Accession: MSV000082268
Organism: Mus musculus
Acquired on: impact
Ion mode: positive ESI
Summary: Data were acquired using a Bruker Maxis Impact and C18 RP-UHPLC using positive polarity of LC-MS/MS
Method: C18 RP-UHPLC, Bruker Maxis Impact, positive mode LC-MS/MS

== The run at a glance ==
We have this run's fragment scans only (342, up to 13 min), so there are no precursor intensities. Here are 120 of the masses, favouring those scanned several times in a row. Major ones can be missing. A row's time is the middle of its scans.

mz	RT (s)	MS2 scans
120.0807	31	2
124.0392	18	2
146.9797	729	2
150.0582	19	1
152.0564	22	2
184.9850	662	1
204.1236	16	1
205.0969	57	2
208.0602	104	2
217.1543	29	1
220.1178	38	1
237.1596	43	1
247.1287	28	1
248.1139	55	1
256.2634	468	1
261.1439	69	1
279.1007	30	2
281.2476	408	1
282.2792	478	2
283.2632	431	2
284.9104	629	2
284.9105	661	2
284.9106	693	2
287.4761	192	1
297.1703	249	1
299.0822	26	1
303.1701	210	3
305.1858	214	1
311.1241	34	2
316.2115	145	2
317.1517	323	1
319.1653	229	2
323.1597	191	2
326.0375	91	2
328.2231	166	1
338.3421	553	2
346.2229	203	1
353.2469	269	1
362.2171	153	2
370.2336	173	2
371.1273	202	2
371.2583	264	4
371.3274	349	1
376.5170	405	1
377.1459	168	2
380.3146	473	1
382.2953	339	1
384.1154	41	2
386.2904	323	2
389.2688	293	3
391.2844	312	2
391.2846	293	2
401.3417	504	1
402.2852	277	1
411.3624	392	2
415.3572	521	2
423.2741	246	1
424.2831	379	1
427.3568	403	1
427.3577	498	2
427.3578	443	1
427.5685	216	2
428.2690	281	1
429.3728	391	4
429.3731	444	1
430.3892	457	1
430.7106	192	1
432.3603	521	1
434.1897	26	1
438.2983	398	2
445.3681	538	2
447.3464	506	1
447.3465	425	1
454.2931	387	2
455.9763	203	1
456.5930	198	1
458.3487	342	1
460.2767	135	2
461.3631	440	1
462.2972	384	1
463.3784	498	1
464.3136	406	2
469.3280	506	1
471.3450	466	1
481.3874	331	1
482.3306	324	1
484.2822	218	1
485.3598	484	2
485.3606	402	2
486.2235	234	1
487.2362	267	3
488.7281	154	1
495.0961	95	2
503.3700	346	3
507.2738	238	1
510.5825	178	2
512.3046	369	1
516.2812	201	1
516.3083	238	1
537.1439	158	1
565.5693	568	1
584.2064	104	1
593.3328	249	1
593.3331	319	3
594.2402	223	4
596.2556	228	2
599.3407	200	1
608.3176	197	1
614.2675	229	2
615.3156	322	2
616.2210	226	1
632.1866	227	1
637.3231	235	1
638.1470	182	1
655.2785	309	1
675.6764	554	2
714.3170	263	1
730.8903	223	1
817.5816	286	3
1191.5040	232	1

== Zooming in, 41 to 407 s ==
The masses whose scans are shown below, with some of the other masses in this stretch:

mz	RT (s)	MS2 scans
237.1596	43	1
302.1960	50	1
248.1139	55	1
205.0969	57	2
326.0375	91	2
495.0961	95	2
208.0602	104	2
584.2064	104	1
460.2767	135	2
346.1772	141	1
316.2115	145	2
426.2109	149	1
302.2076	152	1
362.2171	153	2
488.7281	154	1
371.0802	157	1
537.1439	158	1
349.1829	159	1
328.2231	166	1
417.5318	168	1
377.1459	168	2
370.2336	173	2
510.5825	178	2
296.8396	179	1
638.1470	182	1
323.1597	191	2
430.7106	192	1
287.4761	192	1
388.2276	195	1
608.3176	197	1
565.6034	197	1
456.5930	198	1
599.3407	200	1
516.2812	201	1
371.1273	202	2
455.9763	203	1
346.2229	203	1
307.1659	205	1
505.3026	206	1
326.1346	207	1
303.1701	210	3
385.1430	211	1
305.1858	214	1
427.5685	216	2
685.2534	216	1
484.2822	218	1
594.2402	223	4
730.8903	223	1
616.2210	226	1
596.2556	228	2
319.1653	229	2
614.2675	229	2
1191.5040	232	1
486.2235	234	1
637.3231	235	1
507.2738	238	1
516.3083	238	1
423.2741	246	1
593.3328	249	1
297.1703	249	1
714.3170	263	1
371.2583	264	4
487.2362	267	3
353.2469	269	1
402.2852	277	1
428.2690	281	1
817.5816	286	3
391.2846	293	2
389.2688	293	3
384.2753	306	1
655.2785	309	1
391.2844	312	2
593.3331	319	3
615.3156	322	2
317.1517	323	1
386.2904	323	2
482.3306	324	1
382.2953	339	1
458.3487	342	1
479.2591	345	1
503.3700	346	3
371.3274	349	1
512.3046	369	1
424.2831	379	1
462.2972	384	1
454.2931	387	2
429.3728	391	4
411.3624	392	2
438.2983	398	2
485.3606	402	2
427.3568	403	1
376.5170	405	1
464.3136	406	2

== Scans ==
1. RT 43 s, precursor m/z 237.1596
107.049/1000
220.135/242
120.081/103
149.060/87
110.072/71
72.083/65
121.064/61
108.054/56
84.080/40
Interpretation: [M+H]+ of C13H20N2O2; best candidate, uncertain: N-(4-aminobutyl)-3-(4-hydroxyphenyl)propanimidic acid, NCCCCNC(=O)CCc1ccc(O)cc1. This scan alone may not settle the call. (p = 0.59).
Fragment ions: 149.060 C9H9O2+ (loss of C4H12N2); 121.064 C8H9O+; 120.081 C8H10N+; 107.049 C7H7O+; 84.080 C5H10N+
Structure candidates for C13H20N2O2 [M+H]+, most likely first: N-(4-aminobutyl)-3-(4-hydroxyphenyl)propanimidic acid, NCCCCNC(=O)CCc1ccc(O)cc1 (0.59); N-(4-aminobutyl)-3-(2-hydroxyphenyl)propanamide, NCCCCNC(=O)CCc1ccccc1O (0.03); other (0.38)

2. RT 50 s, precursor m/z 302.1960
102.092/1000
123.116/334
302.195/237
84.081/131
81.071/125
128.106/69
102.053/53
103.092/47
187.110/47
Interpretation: [M+H]+ of C15H27NO5; best candidate, uncertain: CC1(C)CC(OC(=O)CCC(=O)O)CC(C)(C)N1CCO. (p = 0.65).
Fragment ions: 302.195 C15H28NO5+ (precursor); 128.106 C7H14NO+; 123.116 C9H15+; 102.092 C5H12NO+; 84.081 C5H10N+; 81.071 C6H9+
Structure candidates for C15H27NO5 [M+H]+, most likely first: CC1(C)CC(OC(=O)CCC(=O)O)CC(C)(C)N1CCO (0.65); CC1(C)CC(O)CC(C)(C)N1CCOC(=O)CCC(=O)O (0.05); CCON1C(C)(C)CC(OC(=O)CCC(=O)O)CC1(C)C (0.04); CC(O)N1C(C)(C)CC(OC(=O)CCC(=O)O)CC1(C)C (0.03); other (0.23)

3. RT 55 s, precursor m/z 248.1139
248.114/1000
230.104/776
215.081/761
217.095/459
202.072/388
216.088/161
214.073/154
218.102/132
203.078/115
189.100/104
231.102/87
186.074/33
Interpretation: C11H14N5O2+; most likely C11H13N5O2 as [M+H]+. No structure assigned. (p = 0.77).
Fragment ions: 248.114 C11H14N5O2+ (precursor); 230.104 C11H12N5O+ (loss of H2O); 218.102 C10H12N5O+ (loss of CH2O); 217.095 C10H11N5O+•; 216.088 C10H10N5O+ (loss of CH4O); 215.081 C10H9N5O+•; 202.072 C9H8N5O+ (loss of C2H6O); 189.100 C9H11N5+•
Structure candidates for C11H13N5O2 [M+H]+, most likely first: CC(CO)c1cn2c3nc[nH]c3c(=O)n(C)c2n1 (in silico) (0.17); other (0.83)

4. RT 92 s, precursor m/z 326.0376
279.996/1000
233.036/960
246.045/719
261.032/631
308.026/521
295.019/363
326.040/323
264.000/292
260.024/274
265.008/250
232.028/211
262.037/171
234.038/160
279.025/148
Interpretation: [M+H]+ of C11H11N5O3S2, probably Urothion, CSc1c(C(O)CO)sc2nc3nc(N)[nH]c(=O)c3nc12. (p = 0.79).
Fragment ions: 326.040 C11H12N5O3S2+ (precursor); 308.026 C11H10N5O2S2+ (loss of H2O); 295.019 C10H9N5O2S2+•; 279.996 C9H6N5O2S2+ (loss of C2H6O); 265.008 C9H7N5OS2+•; 264.000 C9H6N5OS2+ from *c1sc2nc3nc(N)[nH]c(=O)c3nc2c1SC; 261.032 C10H7N5O2S+•; 260.024 C10H6N5O2S+; 246.045 C10H8N5OS+ (loss of CH4O2S); 233.036 C9H7N5OS+•; 232.028 C9H6N5OS+ (loss of C2H6O2S)
Structure candidates for C11H11N5O3S2 [M+H]+, most likely first: Urothion, CSc1c(C(O)CO)sc2nc3nc(N)[nH]c(=O)c3nc12 (0.79); other (0.21)

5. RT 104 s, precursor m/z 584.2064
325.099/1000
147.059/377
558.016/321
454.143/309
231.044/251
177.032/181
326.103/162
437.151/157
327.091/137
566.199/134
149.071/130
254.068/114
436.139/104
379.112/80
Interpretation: Best ion formula, uncertain: C21H38N5O10S2+. (p = 0.52).
Fragment ions: 436.139 C16H26N3O9S+; 177.032 C5H9N2O3S+; 149.071 C8H9N2O+; 147.059 C5H11N2OS+

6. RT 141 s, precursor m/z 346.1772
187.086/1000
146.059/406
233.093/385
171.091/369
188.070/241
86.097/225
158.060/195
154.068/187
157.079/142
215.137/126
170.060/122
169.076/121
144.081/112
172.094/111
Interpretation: C18H24N3O4+; most likely C18H23N3O4 as [M+H]+. No structure assigned. (p = 0.85).
Fragment ions: 188.070 C11H10NO2+; 187.086 C11H11N2O+; 171.091 C11H11N2+; 170.060 C11H8NO+; 169.076 C11H9N2+; 158.060 C10H8NO+; 144.081 C10H10N+

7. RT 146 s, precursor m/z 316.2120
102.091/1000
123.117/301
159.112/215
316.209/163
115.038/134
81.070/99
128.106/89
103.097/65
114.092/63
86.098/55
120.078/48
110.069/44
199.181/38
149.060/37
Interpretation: C16H30NO5+; most likely C16H29NO5 as [M+H]+. No structure assigned. (p = 0.88).
Fragment ions: 316.209 C16H30NO5+ (precursor); 123.117 C9H15+; 115.038 C5H7O3+; 102.091 C5H12NO+; 81.070 C6H9+
Structure candidates for C16H29NO5 [M+H]+, most likely first: COC(=O)CCC(=O)OCCN1C(C)(C)CC(O)CC1(C)C (0.11); CC1(C)CC(OC(=O)CCCC(=O)O)CC(C)(C)N1CCO (in silico) (0.03); COC(=O)CCC(=O)OC1CC(C)(C)N(CCO)C(C)(C)C1 (in silico) (0.03); other (0.83)

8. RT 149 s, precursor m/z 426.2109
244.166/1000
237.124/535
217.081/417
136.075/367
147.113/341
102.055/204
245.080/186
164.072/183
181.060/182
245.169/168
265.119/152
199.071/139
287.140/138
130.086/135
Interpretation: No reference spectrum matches. Formula: undetermined. By mass alone: 147.113 C6H15N2O2+, 136.075 C8H10NO+, 102.055 C4H8NO2+. Possible markers: 136.075 (tyrosine immonium).

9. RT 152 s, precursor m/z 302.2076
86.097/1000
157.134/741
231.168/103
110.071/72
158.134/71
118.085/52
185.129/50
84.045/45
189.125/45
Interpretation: Composition C14H28N3O4+; not identified further. This scan alone may not settle the call.

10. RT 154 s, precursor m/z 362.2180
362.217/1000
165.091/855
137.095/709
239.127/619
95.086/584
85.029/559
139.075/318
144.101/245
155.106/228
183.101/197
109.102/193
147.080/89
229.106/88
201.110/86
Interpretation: Tentatively the lipid CAR 10:1;O3 (C17H31NO7, [M+H]+). (p = 0.62).
Fragment ions: 362.217 C17H32NO7+ (precursor); 229.106 C11H17O5+; 183.101 C10H15O3+; 165.091 C10H13O2+; 155.106 C9H15O2+; 147.080 C10H11O+; 144.101 C7H14NO2+; 139.075 C8H11O2+; 137.095 C9H13O+; 109.102 C8H13+; 95.086 C7H11+

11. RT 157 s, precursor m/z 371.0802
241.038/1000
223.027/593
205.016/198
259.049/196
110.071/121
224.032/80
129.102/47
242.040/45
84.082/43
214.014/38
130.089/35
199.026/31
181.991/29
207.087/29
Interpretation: Likely metal adduct ion. (p = 0.79)

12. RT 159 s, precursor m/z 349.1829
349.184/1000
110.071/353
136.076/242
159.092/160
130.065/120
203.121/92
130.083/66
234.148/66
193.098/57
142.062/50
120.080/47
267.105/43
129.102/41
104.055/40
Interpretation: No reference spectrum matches. Formula: undetermined. By mass alone: 136.076 C8H10NO+, 130.065 C9H8N+, 110.071 C5H8N3+. Possible markers: 136.076 (tyrosine immonium), 130.065 (indole methylene), 110.071 (histidine immonium).

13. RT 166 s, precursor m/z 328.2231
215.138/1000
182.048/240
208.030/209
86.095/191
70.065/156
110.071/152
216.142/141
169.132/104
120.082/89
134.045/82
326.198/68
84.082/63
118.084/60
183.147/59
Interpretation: C16H30N3O4+; most likely C16H29N3O4 as [M+H]+. No structure assigned. This scan alone may not settle the call. (p = 0.93).
Fragment ions: 215.138 C10H19N2O3+; 169.132 C9H17N2O+; 134.045 C4H8NO4+; 110.071 C5H8N3+; 86.095 C5H12N+; 70.065 C4H8N+
Structure candidates for C16H29N3O4 [M+H]+, most likely first: Pro-Val-Ile, CCC(C)C(NC(=O)C(NC(=O)C1CCCN1)C(C)C)C(=O)O (0.18); other (0.82)

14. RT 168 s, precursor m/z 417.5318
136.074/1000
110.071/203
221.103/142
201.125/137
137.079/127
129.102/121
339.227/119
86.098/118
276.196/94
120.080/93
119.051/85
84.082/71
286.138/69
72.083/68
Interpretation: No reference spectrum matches. Formula: undetermined. By mass alone: 129.102 C6H13N2O+, 120.080 C8H10N+, 110.071 C5H8N3+. Possible markers: 110.071 (histidine immonium).

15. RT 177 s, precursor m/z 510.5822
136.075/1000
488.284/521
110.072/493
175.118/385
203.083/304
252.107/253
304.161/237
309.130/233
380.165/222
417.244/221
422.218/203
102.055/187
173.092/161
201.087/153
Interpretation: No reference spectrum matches. Formula: undetermined. By mass alone: 173.092 C7H13N2O3+, 136.075 C8H10NO+, 102.055 C4H8NO2+. Possible markers: 136.075 (tyrosine immonium).

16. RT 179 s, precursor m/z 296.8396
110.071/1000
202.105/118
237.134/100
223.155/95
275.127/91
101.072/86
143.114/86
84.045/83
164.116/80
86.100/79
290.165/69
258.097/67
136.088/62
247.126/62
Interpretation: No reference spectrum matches. Formula: undetermined.

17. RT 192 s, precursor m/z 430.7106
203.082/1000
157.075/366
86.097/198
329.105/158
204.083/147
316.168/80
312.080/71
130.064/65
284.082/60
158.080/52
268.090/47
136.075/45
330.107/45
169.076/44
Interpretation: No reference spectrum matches. Formula: undetermined. By mass alone: 130.064 C9H8N+, 86.097 C5H12N+. Possible markers: 86.097 (leucine or isoleucine immonium).

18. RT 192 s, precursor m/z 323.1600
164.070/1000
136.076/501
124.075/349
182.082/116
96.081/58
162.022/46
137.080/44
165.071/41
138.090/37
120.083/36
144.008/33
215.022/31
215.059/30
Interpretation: Best ion formula, uncertain: C16H23N2O5+. (p = 0.51).
Fragment ions: 164.070 C9H10NO2+; 136.076 C8H10NO+; 124.075 C7H10NO+; 96.081 C6H10N+

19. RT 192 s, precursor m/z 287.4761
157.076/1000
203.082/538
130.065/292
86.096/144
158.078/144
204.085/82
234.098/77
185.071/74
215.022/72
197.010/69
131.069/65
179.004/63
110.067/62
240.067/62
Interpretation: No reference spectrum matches. Formula: undetermined. By mass alone: 86.096 C5H12N+.

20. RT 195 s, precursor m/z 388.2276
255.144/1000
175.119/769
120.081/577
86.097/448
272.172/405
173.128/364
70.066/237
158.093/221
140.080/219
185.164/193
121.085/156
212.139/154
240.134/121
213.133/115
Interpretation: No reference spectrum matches. Formula: undetermined. By mass alone: 173.128 C8H17N2O2+.

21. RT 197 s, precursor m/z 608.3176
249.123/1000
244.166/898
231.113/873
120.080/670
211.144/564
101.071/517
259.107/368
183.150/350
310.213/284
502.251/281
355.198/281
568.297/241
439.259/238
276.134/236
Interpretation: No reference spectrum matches. Formula: undetermined. By mass alone: 120.080 C8H10N+, 101.071 C4H9N2O+. Possible markers: 120.080 (phenylalanine immonium).

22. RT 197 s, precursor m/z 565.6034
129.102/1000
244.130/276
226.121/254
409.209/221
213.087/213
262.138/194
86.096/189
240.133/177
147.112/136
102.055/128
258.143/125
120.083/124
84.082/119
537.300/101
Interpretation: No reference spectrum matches. Formula: undetermined. By mass alone: 129.102 C6H13N2O+, 86.096 C5H12N+. Possible markers: 86.096 (leucine or isoleucine immonium).

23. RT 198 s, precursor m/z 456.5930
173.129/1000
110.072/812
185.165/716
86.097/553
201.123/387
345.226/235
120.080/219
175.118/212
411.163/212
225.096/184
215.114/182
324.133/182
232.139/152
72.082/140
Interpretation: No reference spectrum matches. Formula: undetermined. By mass alone: 173.129 C8H17N2O2+, 120.080 C8H10N+. Possible markers: 120.080 (phenylalanine immonium).

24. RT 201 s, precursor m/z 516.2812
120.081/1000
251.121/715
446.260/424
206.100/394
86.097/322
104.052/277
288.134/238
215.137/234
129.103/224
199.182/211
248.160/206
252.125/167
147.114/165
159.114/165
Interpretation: Best ion formula, uncertain: C25H42NO10+. This spectrum alone may not be enough to confirm it. Much of the strong signal is not assigned to this ion.

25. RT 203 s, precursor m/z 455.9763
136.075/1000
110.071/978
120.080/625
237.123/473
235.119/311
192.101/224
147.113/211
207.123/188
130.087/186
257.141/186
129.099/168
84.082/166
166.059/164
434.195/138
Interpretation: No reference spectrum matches. Formula: undetermined. By mass alone: 147.113 C6H15N2O2+, 130.087 C6H12NO2+, 120.080 C8H10N+, 110.071 C5H8N3+. Possible markers: 120.080 (phenylalanine immonium), 110.071 (histidine immonium).

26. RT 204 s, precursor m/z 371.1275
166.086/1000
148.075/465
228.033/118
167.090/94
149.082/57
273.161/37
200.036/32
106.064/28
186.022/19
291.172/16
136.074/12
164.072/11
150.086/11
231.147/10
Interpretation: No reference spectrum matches. Formula: undetermined. By mass alone: 166.086 C9H12NO2+, 149.082 C7H9N4+.

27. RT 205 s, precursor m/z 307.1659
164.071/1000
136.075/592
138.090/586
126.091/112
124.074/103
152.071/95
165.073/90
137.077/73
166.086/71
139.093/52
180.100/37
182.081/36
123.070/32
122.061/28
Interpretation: Composition C16H23N2O4+; not identified further. This scan alone may not settle the call. (p = 0.95).
Fragment ions: 166.086 C9H12NO2+; 164.071 C9H10NO2+; 152.071 C8H10NO2+; 136.075 C8H10NO+; 126.091 C7H12NO+

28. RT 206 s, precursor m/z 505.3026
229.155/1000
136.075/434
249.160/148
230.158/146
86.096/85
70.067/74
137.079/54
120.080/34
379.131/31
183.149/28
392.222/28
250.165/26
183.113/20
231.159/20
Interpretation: Tentatively CCC(C)C(NC(=O)C1CCCN1C(=O)C(NC(=O)C(N)Cc1ccc(O)cc1)C(C)CC)C(=O)O or a related isomer (C26H40N4O6, [M+H]+). (p = 0.53).
Fragment ions: 249.160 C14H21N2O2+; 229.155 C11H21N2O3+; 136.075 C8H10NO+; 86.096 C5H12N+

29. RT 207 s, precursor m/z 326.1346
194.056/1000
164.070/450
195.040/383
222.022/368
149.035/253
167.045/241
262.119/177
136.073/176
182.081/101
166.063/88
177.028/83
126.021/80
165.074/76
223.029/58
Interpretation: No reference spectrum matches. Ranked ion formulas (unconfirmed): C14H20N3O6+, score 0.81. If right, neutral C14H19N3O6, [M+H]+. Under C14H20N3O6+: assigned ions: 262.119 C13H16N3O3+, 195.040 C8H7N2O4+, 194.056 C8H8N3O3+, 182.081 C9H12NO3+, 177.028 C8H5N2O3+, 167.045 C7H7N2O3+, 164.070 C9H10NO2+, 149.035 C7H5N2O2+. Mass differences fit CH2O2 + H2O to 262.119.

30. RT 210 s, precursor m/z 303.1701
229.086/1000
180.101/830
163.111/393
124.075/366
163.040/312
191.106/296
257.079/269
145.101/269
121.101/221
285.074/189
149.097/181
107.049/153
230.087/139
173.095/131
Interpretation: Best ion formula, uncertain: C17H23N2O3+. (p = 0.66).
Fragment ions: 229.086 C14H13O3+ (loss of C3H10N2); 191.106 C12H15O2+; 180.101 C10H14NO2+; 163.111 C11H15O+; 163.040 C9H7O3+; 149.097 C10H13O+; 145.101 C11H13+; 124.075 C7H10NO+; 121.101 C9H13+; 107.049 C7H7O+

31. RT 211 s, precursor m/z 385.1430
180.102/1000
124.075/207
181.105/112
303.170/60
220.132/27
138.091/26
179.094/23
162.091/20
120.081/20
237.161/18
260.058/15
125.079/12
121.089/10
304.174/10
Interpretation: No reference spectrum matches. Ranked ion formulas (unconfirmed): C17H25N2O6S+, score 0.31. By mass alone: 124.075 C7H10NO+.

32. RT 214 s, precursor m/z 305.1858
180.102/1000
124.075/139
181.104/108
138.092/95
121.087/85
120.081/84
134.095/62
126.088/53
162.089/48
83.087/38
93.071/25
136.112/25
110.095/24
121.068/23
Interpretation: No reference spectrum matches. Ranked ion formulas (unconfirmed): C17H25N2O3+, score 0.17. By mass alone: 120.081 C8H10N+.

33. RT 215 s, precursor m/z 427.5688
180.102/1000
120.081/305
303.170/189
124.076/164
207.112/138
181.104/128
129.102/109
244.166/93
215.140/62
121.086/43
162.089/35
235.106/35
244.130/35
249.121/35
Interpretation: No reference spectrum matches. Formula: undetermined. By mass alone: 129.102 C6H13N2O+, 124.076 C7H10NO+, 120.081 C8H10N+. Possible markers: 120.081 (phenylalanine immonium).

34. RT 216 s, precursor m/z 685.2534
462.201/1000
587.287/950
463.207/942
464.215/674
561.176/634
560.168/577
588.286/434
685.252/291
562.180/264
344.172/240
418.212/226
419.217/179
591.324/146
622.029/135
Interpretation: C33H41N4O10S+; most likely C33H40N4O10S as [M+H]+. No structure assigned. (p = 0.87). Class: Tetrapyrroles and derivatives.
Fragment ions: 685.252 C33H41N4O10S+ (precursor); 587.287 C33H39N4O6+ (loss of H2O4S); 560.168 C26H30N3O9S+; 462.201 C26H28N3O5+; 418.212 C25H28N3O3+

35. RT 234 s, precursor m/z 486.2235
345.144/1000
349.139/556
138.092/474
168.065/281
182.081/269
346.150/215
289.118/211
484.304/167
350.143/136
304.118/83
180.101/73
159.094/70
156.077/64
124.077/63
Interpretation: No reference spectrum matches. Formula: undetermined. By mass alone: 168.065 C8H10NO3+, 156.077 C6H10N3O2+, 138.092 C8H12NO+.

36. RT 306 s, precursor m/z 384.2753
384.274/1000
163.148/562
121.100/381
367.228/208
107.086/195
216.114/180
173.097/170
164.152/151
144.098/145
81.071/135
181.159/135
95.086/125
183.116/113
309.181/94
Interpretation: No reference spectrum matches. Formula: undetermined. By mass alone: 163.148 C12H19+, 107.086 C8H11+.

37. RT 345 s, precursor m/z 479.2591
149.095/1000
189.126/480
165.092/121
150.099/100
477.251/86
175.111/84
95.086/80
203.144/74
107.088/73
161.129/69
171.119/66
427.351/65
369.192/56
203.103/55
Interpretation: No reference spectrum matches. Formula: undetermined. By mass alone: 161.129 C7H17N2O2+, 95.086 C7H11+.

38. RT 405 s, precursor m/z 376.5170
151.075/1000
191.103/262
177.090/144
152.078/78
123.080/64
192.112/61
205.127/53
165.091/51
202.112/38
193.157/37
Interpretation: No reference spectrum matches. Formula: undetermined. By mass alone: 165.091 C10H13O2+, 123.080 C8H11O+.

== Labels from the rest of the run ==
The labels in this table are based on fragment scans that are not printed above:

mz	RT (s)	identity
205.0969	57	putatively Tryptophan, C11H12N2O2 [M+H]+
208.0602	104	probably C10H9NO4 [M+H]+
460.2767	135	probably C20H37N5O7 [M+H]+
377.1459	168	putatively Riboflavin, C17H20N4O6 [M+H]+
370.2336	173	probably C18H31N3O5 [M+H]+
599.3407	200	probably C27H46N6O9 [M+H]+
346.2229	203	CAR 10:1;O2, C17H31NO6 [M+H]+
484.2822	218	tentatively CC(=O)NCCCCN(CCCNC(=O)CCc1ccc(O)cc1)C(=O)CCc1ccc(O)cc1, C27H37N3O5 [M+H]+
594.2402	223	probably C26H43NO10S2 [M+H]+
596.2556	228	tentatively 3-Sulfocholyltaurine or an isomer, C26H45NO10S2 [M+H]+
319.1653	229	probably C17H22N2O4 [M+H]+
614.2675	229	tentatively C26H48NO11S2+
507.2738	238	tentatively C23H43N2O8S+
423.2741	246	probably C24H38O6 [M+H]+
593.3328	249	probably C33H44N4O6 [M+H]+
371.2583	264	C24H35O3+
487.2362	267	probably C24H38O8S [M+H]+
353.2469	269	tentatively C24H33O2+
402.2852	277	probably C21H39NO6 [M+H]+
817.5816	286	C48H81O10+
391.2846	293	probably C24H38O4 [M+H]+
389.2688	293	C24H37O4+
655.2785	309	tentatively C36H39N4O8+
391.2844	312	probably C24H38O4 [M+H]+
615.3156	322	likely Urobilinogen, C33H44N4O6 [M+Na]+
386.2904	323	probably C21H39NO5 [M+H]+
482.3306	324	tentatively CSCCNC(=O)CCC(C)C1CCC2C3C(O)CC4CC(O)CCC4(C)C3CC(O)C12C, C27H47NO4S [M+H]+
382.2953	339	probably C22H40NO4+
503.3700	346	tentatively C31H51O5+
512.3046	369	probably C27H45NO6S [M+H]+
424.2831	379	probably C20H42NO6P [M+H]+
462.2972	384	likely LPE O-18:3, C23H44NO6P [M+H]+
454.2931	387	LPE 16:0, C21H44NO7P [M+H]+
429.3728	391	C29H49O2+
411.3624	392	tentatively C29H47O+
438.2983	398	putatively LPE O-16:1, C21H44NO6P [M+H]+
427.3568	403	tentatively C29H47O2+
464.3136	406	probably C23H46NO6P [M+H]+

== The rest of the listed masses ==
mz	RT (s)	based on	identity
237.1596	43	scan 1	tentatively N-(4-aminobutyl)-3-(4-hydroxyphenyl)propanimidic acid, C13H20N2O2 [M+H]+
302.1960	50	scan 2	tentatively CC1(C)CC(OC(=O)CCC(=O)O)CC(C)(C)N1CCO, C15H27NO5 [M+H]+, usually a lab contaminant
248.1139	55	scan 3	probably C11H13N5O2 [M+H]+
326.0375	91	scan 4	likely Urothion, C11H11N5O3S2 [M+H]+
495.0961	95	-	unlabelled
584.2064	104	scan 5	tentatively C21H38N5O10S2+
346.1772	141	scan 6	probably C18H23N3O4 [M+H]+
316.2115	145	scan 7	probably C16H29NO5 [M+H]+
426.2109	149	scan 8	unlabelled
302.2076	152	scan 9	probably C14H28N3O4+
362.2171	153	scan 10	tentatively CAR 10:1;O3, C17H31NO7 [M+H]+
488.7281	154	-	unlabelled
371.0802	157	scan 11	probably a metal adduct ion
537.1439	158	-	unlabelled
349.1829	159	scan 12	unlabelled
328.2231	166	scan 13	probably C16H29N3O4 [M+H]+
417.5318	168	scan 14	unlabelled
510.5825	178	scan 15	unlabelled
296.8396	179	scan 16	unlabelled
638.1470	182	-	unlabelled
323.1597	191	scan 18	tentatively C16H23N2O5+
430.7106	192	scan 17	unlabelled
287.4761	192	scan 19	unlabelled
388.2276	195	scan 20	unlabelled
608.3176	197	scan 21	unlabelled
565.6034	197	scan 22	unlabelled
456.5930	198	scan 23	unlabelled
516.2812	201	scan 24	tentatively C25H42NO10+ (the spectrum may be mixed)
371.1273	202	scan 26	unlabelled
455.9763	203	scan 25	unlabelled
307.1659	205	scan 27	probably C16H23N2O4+
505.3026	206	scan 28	tentatively CCC(C)C(NC(=O)C1CCCN1C(=O)C(NC(=O)C(N)Cc1ccc(O)cc1)C(C)CC)C(=O)O or an isomer, C26H40N4O6 [M+H]+
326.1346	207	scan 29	unlabelled
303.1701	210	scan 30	tentatively C17H23N2O3+
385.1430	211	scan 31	unlabelled
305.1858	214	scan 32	unlabelled
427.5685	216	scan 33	unlabelled
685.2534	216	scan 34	probably C33H40N4O10S [M+H]+
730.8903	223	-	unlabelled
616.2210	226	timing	probably [M+Na]+ of the molecule that gives 594.2402 (C26H43NO10S2)
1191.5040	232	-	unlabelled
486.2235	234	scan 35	unlabelled
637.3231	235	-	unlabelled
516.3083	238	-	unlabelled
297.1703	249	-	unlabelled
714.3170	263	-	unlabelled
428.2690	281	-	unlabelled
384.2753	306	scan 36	unlabelled
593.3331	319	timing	probably [M+H]+ of the molecule that gives 615.3156 (likely Urobilinogen)
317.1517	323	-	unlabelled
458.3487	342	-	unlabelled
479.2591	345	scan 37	unlabelled
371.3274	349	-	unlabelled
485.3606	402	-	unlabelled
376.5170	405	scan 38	unlabelled

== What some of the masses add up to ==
- At 223 s, 2 masses probably come from one molecule, C26H43NO10S2: 594.2402 [M+H]+ and 616.2210 [M+Na]+.
- At 322 s, 2 masses probably come from one molecule, likely Urobilinogen (C33H44N4O6): 615.3156 [M+Na]+ and 593.3331 [M+H]+.